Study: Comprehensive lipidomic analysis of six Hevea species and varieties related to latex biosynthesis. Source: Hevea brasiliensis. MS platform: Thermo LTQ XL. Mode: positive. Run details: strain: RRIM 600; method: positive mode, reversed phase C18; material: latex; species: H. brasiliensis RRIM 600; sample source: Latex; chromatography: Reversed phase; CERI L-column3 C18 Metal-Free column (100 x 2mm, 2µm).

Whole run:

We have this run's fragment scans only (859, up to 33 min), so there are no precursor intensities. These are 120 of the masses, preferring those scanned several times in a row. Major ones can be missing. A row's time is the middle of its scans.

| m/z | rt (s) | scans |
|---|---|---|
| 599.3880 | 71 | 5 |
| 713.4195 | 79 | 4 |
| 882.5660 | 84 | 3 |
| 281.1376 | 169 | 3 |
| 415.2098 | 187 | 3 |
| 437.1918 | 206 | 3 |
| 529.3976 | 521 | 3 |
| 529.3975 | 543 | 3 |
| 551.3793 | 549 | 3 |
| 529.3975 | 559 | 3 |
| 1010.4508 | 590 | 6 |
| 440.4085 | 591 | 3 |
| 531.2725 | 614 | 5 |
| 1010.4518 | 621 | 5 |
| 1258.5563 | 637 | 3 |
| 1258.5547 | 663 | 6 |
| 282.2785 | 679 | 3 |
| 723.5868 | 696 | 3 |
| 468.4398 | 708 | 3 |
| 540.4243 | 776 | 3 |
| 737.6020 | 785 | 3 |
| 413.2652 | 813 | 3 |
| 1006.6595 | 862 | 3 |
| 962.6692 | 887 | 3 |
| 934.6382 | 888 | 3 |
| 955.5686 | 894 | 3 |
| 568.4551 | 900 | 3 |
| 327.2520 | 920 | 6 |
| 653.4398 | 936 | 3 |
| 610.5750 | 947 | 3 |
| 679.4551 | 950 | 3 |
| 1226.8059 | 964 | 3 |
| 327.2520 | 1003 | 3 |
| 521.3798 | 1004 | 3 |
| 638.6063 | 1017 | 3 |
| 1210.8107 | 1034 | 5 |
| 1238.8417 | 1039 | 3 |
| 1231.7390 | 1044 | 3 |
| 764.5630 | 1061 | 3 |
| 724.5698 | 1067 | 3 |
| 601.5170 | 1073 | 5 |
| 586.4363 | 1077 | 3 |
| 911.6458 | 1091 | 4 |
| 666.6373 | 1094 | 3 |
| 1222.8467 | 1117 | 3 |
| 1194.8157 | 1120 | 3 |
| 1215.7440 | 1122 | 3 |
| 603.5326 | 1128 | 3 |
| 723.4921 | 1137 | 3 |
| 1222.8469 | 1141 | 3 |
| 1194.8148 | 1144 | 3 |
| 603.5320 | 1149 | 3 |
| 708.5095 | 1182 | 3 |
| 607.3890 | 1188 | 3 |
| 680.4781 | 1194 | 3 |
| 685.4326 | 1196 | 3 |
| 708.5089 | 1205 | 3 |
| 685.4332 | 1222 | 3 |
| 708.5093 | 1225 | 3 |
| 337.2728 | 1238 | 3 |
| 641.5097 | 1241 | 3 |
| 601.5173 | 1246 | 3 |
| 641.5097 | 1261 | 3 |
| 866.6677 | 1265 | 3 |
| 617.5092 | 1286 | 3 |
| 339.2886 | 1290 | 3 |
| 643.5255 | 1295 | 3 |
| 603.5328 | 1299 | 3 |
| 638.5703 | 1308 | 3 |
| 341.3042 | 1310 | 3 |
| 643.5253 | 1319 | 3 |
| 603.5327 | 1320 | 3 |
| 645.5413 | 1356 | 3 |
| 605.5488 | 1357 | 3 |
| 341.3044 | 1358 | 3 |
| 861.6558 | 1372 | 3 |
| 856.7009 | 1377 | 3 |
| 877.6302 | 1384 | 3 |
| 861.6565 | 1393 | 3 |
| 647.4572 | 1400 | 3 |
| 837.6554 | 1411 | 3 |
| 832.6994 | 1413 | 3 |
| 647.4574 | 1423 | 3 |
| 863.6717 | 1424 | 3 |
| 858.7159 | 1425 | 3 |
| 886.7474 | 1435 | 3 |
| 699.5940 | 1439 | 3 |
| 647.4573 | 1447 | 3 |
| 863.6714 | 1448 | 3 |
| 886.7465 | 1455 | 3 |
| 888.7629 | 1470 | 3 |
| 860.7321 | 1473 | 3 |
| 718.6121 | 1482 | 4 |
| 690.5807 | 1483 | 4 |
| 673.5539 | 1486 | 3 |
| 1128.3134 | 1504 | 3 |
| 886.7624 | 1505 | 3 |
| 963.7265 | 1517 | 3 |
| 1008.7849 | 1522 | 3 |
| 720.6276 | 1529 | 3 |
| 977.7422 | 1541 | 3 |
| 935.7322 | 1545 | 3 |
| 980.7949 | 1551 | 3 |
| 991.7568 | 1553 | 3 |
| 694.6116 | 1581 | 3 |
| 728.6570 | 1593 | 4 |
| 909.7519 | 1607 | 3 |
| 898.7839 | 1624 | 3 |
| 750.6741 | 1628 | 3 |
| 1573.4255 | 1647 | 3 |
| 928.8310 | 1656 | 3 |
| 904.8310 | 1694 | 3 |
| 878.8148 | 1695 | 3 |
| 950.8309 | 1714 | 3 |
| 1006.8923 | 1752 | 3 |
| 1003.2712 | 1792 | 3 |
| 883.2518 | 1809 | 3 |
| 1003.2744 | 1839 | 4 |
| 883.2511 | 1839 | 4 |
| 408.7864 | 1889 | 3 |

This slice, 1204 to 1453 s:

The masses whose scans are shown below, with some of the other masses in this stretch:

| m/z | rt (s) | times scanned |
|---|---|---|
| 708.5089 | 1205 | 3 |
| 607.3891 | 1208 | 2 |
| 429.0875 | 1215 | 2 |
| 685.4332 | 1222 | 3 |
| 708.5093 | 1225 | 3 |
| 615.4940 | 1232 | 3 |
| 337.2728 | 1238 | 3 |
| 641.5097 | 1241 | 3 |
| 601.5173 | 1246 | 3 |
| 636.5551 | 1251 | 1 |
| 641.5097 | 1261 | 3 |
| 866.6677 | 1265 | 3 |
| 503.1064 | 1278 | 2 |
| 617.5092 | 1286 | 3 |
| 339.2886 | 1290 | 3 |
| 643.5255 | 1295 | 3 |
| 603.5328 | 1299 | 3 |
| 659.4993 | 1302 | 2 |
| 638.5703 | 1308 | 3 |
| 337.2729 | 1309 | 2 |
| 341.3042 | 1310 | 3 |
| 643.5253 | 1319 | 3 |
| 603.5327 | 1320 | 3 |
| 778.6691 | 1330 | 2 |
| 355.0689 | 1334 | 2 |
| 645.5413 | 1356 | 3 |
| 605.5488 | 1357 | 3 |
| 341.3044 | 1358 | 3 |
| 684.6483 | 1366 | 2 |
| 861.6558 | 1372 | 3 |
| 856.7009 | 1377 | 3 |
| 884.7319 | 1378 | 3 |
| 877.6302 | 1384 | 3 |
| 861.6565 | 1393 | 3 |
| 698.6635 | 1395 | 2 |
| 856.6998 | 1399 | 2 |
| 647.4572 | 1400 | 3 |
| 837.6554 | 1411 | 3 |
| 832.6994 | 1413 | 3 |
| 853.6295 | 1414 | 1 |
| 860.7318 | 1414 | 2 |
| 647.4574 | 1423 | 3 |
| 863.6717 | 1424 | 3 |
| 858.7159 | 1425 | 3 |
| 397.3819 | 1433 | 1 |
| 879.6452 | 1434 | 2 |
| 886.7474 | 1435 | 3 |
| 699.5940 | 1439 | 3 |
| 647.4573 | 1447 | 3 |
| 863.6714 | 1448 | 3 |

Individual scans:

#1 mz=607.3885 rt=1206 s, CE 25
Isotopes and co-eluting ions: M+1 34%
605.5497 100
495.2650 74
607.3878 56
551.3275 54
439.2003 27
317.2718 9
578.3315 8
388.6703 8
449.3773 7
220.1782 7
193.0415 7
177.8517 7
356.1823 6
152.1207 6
Ion formula probably C38H56O4P+. This scan alone may not settle the call.

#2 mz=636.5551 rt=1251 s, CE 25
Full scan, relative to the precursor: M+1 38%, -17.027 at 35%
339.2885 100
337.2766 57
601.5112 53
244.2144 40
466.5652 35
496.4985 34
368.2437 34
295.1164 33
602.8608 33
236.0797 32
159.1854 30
Likely formula C39H70O5 ([M+NH4]+, ion C39H74NO5+).

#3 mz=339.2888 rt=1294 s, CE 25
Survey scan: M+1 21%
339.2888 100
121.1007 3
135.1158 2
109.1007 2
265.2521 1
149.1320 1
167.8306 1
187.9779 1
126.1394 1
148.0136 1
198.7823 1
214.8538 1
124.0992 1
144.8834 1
Assigned product ions: 135.1158 C10H15+, 121.1007 C9H13+, 109.1007 C8H13+. Ion formula C21H39O3+; adduct and structure open. (p = 0.98).
Structure candidates for C21H38O3 [M+H]+, most likely first: Glycidyl oleate, CCCCCCCCC=CCCCCCCCC(=O)OCC1CO1 (0.13) | other (0.87)

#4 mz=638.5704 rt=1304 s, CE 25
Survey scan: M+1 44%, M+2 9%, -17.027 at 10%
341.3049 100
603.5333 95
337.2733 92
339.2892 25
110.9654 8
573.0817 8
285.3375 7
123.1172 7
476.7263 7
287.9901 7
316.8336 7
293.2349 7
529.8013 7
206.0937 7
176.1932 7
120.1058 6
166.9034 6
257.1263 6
Peaks explained: 603.5333 C39H71O4+, 123.1172 C9H15+. [M+NH4]+ of DG 18:0_18:2, C39H72O5 (rule-based lipid annotation).

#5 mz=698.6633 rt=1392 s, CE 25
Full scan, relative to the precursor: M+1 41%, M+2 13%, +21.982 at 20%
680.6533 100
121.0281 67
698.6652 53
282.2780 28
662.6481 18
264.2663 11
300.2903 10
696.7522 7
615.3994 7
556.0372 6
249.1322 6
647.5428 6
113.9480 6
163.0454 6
Fragments: 680.6533 C43H86NO4+, 282.2780 C18H36NO+, 121.0281 C7H5O2+. Likely formula C43H87NO5 ([M+H]+, ion C43H88NO5+). (p = 0.96) Likely class: Sphingolipids.

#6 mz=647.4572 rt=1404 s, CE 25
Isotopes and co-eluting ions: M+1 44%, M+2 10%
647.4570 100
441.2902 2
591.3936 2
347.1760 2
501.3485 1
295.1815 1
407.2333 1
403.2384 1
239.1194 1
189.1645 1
Precursor loses C4H8 to 591.3936. Assigned product ions: 591.3936 C38H56O3P+, 347.1760 C20H28O3P+. Likely formula C42H63O3P ([M+H]+, ion C42H64O3P+). (p = 0.83) Likely class: Benzene and substituted derivatives.

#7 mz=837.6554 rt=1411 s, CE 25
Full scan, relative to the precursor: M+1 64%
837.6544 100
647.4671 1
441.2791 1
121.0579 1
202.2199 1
Ion formula probably C51H90NaO7+. Another ion of the same compound would help confirm this.

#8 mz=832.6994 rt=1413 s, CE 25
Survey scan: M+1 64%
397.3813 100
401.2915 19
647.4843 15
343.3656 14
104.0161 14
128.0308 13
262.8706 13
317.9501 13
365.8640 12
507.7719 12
Likely Sitoindoside I, CCCCCCCCCCCCCCCC(=O)OCC1OC(OC2CCC3(C)C(=CCC4C3CCC3(C)C(C(C)CCC(CC)C(C)C)CCC43)C2)C(O)C(O)C1O or a close isomer (C51H90O7, [M+NH4]+). This scan alone may not settle the call. (p = 0.71)

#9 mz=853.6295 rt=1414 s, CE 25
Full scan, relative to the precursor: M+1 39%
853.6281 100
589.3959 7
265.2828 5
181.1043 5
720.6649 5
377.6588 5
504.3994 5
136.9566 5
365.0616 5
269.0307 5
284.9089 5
Elutes with scan 8, and the two masses fit one molecule, C51H90O7, as [M+NH4]+ there and [M+K]+ here. That would make the ion C51H90KO7+.

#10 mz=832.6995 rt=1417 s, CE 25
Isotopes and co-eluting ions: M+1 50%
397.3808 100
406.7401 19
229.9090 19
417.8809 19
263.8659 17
[M+NH4]+ of C51H90O7; a weak lead is Sitoindoside I, CCCCCCCCCCCCCCCC(=O)OCC1OC(OC2CCC3(C)C(=CCC4C3CCC3(C)C(C(C)CCC(CC)C(C)C)CCC43)C2)C(O)C(O)C1O or something close to it. This scan alone may not settle the call. (p = 0.53)

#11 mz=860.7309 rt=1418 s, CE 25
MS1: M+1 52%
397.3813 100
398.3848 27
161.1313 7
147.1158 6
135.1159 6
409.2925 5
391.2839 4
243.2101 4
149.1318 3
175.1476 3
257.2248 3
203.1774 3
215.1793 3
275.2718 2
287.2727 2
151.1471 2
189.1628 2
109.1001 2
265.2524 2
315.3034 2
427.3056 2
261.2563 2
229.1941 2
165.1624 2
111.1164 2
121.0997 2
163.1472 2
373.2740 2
Likely formula C53H94O7 ([M+NH4]+, ion C53H98NO7+). (p = 0.96) Likely class: Steroids and steroid derivatives.

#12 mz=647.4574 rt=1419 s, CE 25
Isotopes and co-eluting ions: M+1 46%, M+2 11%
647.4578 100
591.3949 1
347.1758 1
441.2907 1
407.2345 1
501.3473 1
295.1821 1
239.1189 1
Fragments: 591.3949 C38H56O3P+, 501.3473 C31H50O3P+, 347.1758 C20H28O3P+. Likely formula C42H63O3P ([M+H]+, ion C42H64O3P+). (p = 0.83) Likely class: Benzene and substituted derivatives.

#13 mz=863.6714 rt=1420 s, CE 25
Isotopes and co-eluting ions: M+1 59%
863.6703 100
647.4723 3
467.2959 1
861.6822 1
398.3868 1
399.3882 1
Ion formula C53H92NaO7+; adduct and structure open. Another ion of the same compound would help confirm this.

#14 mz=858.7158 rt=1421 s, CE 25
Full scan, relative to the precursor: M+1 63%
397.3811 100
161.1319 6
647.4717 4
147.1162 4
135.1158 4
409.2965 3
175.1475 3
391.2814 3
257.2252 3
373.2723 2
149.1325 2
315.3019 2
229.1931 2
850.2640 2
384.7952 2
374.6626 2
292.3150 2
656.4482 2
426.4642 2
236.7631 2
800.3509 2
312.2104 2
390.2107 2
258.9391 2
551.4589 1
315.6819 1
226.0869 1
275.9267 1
[M+NH4]+ of C53H92O7: Sitoindoside II, CCCCCCCCC=CCCCCCCCC(=O)OCC1OC(OC2CCC3(C)C(=CCC4C3CCC3(C)C(C(C)CCC(CC)C(C)C)CCC43)C2)C(O)C(O)C1O, or an isomer much like it. (p = 0.95). Likely class: Steroids and steroid derivatives.
Structure candidates for C53H92O7 [M+NH4]+, most likely first: Sitoindoside II, CCCCCCCCC=CCCCCCCCC(=O)OCC1OC(OC2CCC3(C)C(=CCC4C3CCC3(C)C(C(C)CCC(CC)C(C)C)CCC43)C2)C(O)C(O)C1O (0.45) | other (0.55)

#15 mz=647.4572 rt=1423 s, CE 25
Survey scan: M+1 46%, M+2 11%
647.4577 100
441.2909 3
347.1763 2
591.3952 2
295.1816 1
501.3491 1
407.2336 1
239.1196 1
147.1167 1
Fragment formulas: 347.1763 C20H28O3P+, 147.1167 C11H15+. Likely formula C42H63O3P ([M+H]+, ion C42H64O3P+).

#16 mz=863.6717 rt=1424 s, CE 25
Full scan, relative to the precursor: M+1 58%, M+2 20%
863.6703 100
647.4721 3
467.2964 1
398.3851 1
Appears at about the same time as scan 14, and the two masses fit one molecule, C53H92O7, as [M+NH4]+ there and [M+Na]+ here. So this ion is probably C53H92NaO7+.

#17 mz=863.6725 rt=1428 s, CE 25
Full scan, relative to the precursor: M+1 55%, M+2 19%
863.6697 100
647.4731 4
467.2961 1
Comes out with scan 14, and the two masses fit one molecule, C53H92O7, as [M+NH4]+ there and [M+Na]+ here. The ion is then C53H92NaO7+.

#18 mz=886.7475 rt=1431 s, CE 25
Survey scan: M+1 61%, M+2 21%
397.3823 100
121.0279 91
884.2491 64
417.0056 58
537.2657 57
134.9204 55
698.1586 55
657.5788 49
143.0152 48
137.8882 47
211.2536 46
Ion formula probably C55H100NO7+. Some main peaks are unassigned, so the spectrum may be mixed.

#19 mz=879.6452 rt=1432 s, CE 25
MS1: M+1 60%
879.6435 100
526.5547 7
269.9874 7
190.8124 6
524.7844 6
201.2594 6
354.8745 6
Ion formula C53H92KO7+; adduct and structure open. Another ion of the same compound would help confirm this.

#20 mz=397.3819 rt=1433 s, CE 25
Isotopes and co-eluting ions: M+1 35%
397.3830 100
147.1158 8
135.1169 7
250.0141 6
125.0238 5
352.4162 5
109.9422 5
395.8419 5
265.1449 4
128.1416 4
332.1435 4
Ion formula C29H49+; adduct and structure open. May be an in-source fragment.

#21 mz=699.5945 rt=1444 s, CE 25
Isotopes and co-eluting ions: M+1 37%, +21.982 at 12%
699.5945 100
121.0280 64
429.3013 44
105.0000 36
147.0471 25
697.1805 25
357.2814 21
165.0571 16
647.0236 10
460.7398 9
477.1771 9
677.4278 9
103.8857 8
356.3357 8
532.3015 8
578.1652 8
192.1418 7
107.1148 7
Formula candidates: C42H83O5S+ 0.11. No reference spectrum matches.

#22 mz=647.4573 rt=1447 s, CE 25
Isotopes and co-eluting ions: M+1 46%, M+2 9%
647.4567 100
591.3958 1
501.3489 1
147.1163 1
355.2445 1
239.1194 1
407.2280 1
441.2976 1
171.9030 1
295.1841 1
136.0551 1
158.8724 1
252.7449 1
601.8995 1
Ion formula probably C42H64O3P+.

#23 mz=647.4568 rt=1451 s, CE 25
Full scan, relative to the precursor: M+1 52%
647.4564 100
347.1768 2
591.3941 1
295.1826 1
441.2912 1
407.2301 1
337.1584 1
Assigned ions: 591.3941 C38H56O3P+, 347.1768 C27H23+. Likely formula C42H63O3P ([M+H]+, ion C42H64O3P+).

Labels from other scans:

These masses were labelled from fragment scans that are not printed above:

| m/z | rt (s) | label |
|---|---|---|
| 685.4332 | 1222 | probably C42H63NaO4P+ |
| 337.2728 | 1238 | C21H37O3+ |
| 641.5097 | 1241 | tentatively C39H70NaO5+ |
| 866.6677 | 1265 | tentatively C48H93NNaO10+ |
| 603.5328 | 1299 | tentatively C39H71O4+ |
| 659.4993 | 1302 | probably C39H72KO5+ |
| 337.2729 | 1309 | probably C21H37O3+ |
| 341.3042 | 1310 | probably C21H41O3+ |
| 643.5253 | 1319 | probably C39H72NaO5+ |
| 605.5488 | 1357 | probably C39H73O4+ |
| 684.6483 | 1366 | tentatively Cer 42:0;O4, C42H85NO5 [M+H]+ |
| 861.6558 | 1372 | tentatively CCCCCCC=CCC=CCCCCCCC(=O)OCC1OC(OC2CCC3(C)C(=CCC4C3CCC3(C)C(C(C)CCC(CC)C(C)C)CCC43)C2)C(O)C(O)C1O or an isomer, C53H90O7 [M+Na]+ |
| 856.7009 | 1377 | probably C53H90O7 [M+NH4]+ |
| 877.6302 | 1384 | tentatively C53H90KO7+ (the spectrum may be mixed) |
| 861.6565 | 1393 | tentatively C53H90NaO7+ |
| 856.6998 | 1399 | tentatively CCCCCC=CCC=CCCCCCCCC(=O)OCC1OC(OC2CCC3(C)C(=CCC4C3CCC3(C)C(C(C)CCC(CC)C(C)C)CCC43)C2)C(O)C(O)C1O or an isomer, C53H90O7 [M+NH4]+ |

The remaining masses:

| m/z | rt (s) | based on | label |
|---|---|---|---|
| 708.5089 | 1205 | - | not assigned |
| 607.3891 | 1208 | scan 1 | tentatively C38H56O4P+ |
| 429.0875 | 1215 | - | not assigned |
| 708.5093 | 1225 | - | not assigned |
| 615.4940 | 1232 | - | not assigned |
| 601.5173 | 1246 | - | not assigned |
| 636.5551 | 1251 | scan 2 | probably C39H70O5 [M+NH4]+ |
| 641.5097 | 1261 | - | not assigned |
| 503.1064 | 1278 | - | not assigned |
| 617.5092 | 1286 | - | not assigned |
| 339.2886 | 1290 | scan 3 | C21H39O3+ |
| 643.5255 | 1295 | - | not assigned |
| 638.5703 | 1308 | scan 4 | DG 18:0_18:2, C39H72O5 [M+NH4]+ |
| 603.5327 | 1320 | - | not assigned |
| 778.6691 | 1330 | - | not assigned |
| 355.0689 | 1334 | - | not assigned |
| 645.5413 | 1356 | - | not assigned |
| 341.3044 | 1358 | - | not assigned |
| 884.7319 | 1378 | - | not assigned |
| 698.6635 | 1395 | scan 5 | probably C43H87NO5 [M+H]+ |
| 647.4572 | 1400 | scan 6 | probably C42H63O3P [M+H]+ |
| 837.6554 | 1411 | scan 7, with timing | probably [M+Na]+ of the molecule that gives 832.6994 (likely Sitoindoside I or an isomer) |
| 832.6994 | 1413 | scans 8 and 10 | likely Sitoindoside I or an isomer, C51H90O7 [M+NH4]+ |
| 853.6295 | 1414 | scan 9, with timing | probably [M+K]+ of the molecule that gives 832.6994 (likely Sitoindoside I or an isomer) |
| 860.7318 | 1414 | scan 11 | probably C53H94O7 [M+NH4]+ |
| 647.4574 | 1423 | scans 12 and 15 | probably C42H63O3P [M+H]+ |
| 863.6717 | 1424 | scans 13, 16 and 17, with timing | probably [M+Na]+ of the molecule that gives 858.7159 (Sitoindoside II or an isomer) |
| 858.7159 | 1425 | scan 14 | Sitoindoside II or an isomer, C53H92O7 [M+NH4]+ |
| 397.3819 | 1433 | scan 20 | probably C29H49+ |
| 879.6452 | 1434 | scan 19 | probably C53H92KO7+ |
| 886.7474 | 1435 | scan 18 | tentatively C55H100NO7+ (the spectrum may be mixed) |
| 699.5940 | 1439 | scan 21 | not assigned |
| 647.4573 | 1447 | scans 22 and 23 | probably C42H63O3P [M+H]+ |
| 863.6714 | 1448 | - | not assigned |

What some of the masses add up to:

- At 1413 s, 3 masses probably come from one molecule, likely Sitoindoside I or an isomer (C51H90O7): 832.6994 [M+NH4]+, 837.6554 [M+Na]+ and 853.6295 [M+K]+.
- At 1425 s, 2 masses probably come from one molecule, Sitoindoside II or an isomer (C53H92O7): 858.7159 [M+NH4]+ and 863.6717 [M+Na]+.